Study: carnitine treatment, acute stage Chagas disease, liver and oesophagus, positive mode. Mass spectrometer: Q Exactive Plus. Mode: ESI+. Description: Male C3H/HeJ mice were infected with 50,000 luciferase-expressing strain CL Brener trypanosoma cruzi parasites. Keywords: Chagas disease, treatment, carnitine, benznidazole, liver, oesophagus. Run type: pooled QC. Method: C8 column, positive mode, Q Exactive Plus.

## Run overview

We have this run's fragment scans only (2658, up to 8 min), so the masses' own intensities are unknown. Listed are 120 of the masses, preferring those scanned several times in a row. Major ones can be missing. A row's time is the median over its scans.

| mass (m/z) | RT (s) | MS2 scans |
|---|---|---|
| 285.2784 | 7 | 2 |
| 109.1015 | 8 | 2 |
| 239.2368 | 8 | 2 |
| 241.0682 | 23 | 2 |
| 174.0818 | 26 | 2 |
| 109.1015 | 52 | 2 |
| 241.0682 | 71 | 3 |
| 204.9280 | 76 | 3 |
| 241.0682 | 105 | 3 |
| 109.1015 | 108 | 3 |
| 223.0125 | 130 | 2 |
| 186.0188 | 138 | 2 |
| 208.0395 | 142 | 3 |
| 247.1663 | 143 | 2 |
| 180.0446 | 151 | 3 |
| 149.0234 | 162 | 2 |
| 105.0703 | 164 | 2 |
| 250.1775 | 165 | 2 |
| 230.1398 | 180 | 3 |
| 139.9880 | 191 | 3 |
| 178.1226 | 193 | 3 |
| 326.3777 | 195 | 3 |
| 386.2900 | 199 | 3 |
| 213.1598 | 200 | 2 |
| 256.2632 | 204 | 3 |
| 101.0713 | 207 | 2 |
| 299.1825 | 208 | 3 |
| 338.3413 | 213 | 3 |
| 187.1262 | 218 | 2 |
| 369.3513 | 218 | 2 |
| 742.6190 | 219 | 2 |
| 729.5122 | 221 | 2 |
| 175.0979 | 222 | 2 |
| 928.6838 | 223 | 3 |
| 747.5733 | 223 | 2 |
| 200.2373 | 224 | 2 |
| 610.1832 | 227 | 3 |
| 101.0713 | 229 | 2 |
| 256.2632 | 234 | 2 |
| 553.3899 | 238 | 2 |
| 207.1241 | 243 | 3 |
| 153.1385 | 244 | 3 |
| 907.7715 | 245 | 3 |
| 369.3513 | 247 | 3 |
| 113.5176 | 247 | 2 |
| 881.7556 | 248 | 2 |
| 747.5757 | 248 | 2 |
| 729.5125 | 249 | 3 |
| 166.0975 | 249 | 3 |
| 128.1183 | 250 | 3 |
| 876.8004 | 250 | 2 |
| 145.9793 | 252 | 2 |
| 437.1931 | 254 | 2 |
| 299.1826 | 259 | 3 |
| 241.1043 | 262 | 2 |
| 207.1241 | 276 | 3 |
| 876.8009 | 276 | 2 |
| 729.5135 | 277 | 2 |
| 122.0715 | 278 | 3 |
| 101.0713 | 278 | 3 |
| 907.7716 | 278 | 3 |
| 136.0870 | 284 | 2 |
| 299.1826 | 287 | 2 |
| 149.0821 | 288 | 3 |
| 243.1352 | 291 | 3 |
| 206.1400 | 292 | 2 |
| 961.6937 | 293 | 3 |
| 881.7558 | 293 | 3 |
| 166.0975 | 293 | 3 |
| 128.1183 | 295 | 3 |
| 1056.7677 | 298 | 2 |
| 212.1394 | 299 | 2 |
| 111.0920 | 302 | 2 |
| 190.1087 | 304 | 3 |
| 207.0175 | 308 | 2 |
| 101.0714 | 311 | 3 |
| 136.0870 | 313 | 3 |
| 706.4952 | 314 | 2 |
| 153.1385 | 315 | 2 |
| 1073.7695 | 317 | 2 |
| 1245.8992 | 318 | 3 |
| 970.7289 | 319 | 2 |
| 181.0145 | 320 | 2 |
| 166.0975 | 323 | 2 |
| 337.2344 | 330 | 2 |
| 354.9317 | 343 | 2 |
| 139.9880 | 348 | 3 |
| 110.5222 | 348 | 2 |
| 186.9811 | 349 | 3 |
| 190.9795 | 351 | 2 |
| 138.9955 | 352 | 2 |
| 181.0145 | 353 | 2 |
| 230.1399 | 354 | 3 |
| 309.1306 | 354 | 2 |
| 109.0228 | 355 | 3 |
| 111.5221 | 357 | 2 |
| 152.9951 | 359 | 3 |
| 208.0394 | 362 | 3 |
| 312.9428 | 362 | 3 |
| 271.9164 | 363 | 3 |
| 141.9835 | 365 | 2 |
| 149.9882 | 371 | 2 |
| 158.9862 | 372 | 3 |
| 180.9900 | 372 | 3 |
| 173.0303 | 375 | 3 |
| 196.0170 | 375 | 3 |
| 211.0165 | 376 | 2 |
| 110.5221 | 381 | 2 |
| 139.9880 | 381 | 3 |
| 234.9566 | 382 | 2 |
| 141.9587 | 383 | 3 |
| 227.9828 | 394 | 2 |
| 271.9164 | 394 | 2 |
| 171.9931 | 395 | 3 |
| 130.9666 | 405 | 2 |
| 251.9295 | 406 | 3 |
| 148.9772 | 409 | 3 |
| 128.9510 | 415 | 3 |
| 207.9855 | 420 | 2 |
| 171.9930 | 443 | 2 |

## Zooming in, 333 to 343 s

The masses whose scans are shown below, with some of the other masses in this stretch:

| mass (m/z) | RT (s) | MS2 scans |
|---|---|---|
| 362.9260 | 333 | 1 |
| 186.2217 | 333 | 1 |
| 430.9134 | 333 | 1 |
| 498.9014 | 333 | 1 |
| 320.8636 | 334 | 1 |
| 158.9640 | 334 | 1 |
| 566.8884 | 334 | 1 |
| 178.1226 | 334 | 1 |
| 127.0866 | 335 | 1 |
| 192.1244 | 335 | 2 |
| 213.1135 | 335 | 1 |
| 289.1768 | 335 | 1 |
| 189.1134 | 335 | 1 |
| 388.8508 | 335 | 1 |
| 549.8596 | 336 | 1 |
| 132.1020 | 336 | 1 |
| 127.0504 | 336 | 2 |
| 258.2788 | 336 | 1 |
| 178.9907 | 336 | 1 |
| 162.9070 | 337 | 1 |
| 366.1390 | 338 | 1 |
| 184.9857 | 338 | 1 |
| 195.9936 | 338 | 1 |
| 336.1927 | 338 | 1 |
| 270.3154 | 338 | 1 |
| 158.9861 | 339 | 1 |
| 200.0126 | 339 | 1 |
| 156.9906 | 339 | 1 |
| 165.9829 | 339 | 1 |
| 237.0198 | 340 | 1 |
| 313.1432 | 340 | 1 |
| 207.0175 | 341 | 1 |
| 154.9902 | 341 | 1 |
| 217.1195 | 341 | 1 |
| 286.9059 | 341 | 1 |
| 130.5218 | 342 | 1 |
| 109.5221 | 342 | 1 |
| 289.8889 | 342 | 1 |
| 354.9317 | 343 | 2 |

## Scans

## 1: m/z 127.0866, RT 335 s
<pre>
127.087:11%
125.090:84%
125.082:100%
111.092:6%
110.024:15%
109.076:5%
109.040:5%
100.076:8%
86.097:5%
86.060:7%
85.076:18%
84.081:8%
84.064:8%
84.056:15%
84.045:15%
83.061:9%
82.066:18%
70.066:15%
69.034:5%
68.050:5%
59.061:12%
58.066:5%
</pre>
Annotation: Assigned ions: 85.076 C4H9N2+, 82.066 C5H8N+. Ion formula C6H11N2O+; adduct and structure open.

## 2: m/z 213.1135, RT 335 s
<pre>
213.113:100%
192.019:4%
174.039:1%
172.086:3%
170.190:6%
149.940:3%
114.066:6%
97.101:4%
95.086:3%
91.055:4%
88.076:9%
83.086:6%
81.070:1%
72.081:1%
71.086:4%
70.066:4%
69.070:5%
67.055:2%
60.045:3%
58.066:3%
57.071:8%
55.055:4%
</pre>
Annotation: Tentative composition C12H13N4+. This ion alone may not settle the call.

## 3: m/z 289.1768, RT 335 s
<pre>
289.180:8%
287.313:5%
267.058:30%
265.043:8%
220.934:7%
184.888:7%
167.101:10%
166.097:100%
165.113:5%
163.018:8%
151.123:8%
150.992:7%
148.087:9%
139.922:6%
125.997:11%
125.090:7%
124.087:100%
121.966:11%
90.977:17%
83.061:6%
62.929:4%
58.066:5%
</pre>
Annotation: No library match. Formula: undetermined. Low-mass fragments fit 166.097 C8H12N3O+, 151.123 C9H15N2+, 148.087 C8H10N3+, 124.087 C6H10N3+, 83.061 C4H7N2+.

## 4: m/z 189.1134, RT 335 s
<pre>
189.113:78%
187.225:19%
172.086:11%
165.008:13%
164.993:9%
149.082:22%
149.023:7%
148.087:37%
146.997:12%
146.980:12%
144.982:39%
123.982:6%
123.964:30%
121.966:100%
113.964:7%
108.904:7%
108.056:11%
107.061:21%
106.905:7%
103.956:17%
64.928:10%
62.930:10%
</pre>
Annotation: Tentative composition C10H13N4+. This scan alone may not settle the call. Much of the strong signal is not assigned to this ion.

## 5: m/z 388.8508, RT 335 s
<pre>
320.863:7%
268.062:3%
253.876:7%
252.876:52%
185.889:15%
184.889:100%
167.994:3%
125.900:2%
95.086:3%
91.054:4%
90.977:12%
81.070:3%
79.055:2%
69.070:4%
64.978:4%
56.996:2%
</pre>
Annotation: Likely inorganic or metal-containing ion.

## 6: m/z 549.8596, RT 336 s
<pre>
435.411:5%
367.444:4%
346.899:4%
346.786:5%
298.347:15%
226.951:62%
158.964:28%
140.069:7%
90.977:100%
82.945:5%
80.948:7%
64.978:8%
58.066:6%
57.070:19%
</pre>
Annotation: Likely inorganic or metal-containing ion.

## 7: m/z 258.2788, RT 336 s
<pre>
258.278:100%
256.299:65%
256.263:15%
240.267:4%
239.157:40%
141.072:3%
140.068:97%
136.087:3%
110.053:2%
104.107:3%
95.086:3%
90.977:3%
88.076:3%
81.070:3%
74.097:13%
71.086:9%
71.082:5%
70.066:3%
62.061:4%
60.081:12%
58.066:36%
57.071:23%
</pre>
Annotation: Tentative composition C16H36NO+.

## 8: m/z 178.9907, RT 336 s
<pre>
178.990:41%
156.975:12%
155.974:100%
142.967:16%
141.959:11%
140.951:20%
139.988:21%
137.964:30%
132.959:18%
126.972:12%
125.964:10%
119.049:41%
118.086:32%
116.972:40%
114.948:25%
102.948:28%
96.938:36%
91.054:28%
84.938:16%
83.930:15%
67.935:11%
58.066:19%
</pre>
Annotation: Likely inorganic or metal-containing ion.

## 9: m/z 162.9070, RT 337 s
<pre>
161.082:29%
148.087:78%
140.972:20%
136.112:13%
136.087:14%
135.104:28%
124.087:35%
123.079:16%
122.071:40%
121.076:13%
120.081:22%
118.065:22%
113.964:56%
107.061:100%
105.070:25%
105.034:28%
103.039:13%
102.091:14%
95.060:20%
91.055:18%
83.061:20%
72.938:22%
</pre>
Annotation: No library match. Formula: undetermined.

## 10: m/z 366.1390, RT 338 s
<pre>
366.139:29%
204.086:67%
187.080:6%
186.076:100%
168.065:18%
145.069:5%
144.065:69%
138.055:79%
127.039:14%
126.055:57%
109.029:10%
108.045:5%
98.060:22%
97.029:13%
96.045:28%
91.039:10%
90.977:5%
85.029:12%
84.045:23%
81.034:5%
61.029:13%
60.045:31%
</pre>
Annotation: Assigned ions: 186.076 C8H12NO4+, 144.065 C6H10NO3+, 138.055 C7H8NO2+. Ion formula C14H24NO10+; adduct and structure open. Class: Organooxygen compounds.

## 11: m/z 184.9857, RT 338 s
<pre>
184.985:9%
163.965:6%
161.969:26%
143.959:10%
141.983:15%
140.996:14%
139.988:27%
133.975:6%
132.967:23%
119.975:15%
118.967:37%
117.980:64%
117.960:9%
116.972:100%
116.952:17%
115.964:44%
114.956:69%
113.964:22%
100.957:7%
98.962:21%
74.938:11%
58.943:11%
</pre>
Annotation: Likely inorganic or metal-containing ion.

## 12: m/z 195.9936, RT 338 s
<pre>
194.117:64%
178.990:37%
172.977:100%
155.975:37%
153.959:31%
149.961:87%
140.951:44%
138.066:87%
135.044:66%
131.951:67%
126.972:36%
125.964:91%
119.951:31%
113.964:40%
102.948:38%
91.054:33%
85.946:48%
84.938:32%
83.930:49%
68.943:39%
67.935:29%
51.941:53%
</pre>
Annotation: Likely inorganic or metal-containing ion.

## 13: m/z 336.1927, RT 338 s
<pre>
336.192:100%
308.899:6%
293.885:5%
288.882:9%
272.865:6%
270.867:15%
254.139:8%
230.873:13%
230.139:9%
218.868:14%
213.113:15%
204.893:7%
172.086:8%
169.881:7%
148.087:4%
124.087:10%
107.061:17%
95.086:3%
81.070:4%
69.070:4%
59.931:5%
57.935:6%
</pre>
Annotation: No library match. Formula: undetermined. Low-mass fragments fit 172.086 C10H10N3+, 148.087 C8H10N3+, 124.087 C6H10N3+, 107.061 C6H7N2+, 81.070 C6H9+.

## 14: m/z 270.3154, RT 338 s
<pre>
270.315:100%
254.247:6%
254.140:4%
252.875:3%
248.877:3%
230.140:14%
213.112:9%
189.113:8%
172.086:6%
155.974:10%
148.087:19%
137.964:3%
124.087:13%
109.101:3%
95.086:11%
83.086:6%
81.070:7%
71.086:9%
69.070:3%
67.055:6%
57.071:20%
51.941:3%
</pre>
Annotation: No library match. Formula: undetermined. Low-mass fragments fit 71.086 C5H11+, 69.070 C5H9+, 67.055 C5H7+, 57.071 C4H9+.

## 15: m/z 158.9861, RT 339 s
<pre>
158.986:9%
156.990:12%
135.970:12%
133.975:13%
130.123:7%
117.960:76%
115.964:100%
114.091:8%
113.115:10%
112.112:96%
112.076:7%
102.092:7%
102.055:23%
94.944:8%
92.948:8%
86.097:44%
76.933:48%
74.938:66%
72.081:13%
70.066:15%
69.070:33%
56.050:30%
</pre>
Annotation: Likely inorganic or metal-containing ion. This scan alone may not settle the call.

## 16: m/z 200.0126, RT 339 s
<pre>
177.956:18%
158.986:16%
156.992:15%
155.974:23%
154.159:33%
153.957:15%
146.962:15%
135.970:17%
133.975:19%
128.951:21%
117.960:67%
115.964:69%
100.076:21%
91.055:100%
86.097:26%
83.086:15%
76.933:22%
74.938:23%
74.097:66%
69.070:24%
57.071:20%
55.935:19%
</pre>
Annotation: Likely inorganic or metal-containing ion. This scan alone may not settle the call.

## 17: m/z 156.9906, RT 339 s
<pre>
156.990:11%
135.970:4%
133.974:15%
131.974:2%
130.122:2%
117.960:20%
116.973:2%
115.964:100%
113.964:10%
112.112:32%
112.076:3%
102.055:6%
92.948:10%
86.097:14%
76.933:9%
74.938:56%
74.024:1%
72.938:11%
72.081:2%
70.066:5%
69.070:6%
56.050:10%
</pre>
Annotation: Likely inorganic or metal-containing ion. This scan alone may not settle the call.

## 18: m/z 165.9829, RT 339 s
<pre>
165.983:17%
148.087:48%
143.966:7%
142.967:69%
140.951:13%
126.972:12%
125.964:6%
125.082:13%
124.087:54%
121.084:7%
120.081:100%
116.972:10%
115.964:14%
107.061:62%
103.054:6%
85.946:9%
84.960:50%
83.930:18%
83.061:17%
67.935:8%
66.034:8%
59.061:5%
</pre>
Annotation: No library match. Formula: undetermined.

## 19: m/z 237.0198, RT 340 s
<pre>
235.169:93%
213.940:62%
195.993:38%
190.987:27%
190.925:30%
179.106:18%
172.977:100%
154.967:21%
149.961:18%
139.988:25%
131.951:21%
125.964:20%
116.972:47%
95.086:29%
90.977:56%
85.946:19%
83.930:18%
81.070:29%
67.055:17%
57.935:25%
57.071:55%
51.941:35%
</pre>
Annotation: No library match. Formula: undetermined. Low-mass fragments fit 57.071 C4H9+.

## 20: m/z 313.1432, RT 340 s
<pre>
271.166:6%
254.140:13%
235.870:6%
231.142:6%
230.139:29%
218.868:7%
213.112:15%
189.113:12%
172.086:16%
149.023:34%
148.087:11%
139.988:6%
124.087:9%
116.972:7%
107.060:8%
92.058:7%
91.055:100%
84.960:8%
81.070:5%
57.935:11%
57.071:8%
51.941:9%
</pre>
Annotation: Assigned product ions: 213.112 C11H17O4+, 149.023 C8H5O3+, 91.055 C7H7+. [M+H]+ of C19H20O4; a weak lead is Benzyl butyl phthalate, CCCCOC(=O)c1ccccc1C(=O)OCc1ccccc1 or something close to it.

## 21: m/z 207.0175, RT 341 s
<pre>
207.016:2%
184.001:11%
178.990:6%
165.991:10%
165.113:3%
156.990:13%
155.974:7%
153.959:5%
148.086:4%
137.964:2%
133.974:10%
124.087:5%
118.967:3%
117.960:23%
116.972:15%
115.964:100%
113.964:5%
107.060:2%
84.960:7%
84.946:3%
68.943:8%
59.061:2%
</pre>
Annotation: Likely inorganic or metal-containing ion.

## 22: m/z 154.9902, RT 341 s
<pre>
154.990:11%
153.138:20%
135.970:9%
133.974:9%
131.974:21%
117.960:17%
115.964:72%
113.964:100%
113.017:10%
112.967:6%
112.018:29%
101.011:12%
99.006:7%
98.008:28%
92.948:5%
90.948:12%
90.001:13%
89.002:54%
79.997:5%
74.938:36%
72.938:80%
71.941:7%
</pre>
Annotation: Likely inorganic or metal-containing ion. This scan alone may not settle the call.

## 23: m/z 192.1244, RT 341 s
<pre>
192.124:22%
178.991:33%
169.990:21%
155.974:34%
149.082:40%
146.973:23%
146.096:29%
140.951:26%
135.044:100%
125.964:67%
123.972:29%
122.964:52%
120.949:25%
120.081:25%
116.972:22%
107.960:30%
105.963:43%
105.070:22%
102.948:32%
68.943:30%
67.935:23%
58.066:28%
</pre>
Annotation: Tentative composition C9H14N5+. The call may need more than this one scan. Much of the strong signal is not assigned to this ion.

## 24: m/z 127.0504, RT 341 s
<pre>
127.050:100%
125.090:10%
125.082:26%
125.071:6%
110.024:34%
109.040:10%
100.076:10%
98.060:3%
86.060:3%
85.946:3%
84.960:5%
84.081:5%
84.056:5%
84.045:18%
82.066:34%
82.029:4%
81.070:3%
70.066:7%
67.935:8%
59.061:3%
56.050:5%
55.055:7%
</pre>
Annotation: Likely formula C5H6N2O2 ([M+H]+, ion C5H7N2O2+).

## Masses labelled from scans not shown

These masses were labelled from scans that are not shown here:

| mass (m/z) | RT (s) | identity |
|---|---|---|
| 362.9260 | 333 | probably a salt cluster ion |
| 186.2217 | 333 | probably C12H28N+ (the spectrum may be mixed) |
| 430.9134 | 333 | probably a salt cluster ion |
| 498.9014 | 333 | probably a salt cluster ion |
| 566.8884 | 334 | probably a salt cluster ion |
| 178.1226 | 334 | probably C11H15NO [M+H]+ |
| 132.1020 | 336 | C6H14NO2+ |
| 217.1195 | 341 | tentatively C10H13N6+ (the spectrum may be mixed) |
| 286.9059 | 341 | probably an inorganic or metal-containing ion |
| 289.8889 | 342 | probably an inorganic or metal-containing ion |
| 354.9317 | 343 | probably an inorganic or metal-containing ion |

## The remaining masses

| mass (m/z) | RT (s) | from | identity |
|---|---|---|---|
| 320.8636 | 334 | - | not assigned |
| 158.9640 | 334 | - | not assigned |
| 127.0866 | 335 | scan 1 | probably C6H11N2O+ |
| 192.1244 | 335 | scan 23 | tentatively C9H14N5+ (the spectrum may be mixed) |
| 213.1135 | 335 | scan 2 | tentatively C12H13N4+ |
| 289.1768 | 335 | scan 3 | not assigned |
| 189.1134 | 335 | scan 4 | tentatively C10H13N4+ (the spectrum may be mixed) |
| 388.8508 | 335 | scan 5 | probably an inorganic or metal-containing ion |
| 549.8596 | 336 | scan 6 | probably an inorganic or metal-containing ion |
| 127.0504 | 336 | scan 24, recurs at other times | probably C5H6N2O2 [M+H]+ (perhaps background, or a peak's tail) |
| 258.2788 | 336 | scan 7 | tentatively C16H36NO+ |
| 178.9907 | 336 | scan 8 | probably an inorganic or metal-containing ion |
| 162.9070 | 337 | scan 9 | not assigned |
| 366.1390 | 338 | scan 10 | C14H24NO10+ |
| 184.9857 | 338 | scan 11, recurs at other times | probably an inorganic or metal-containing ion (perhaps background, or a peak's tail) |
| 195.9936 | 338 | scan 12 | probably an inorganic or metal-containing ion |
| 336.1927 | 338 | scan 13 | not assigned |
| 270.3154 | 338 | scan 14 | not assigned |
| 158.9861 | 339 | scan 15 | probably an inorganic or metal-containing ion |
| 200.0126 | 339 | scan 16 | probably an inorganic or metal-containing ion |
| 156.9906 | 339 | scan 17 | probably an inorganic or metal-containing ion |
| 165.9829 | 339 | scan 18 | not assigned |
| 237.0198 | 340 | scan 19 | not assigned |
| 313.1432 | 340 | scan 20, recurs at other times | tentatively Benzyl butyl phthalate or an isomer, C19H20O4 [M+H]+, usually a lab contaminant (perhaps background, or a peak's tail) |
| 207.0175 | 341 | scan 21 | probably an inorganic or metal-containing ion |
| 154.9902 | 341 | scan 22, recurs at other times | probably an inorganic or metal-containing ion (perhaps background, or a peak's tail) |
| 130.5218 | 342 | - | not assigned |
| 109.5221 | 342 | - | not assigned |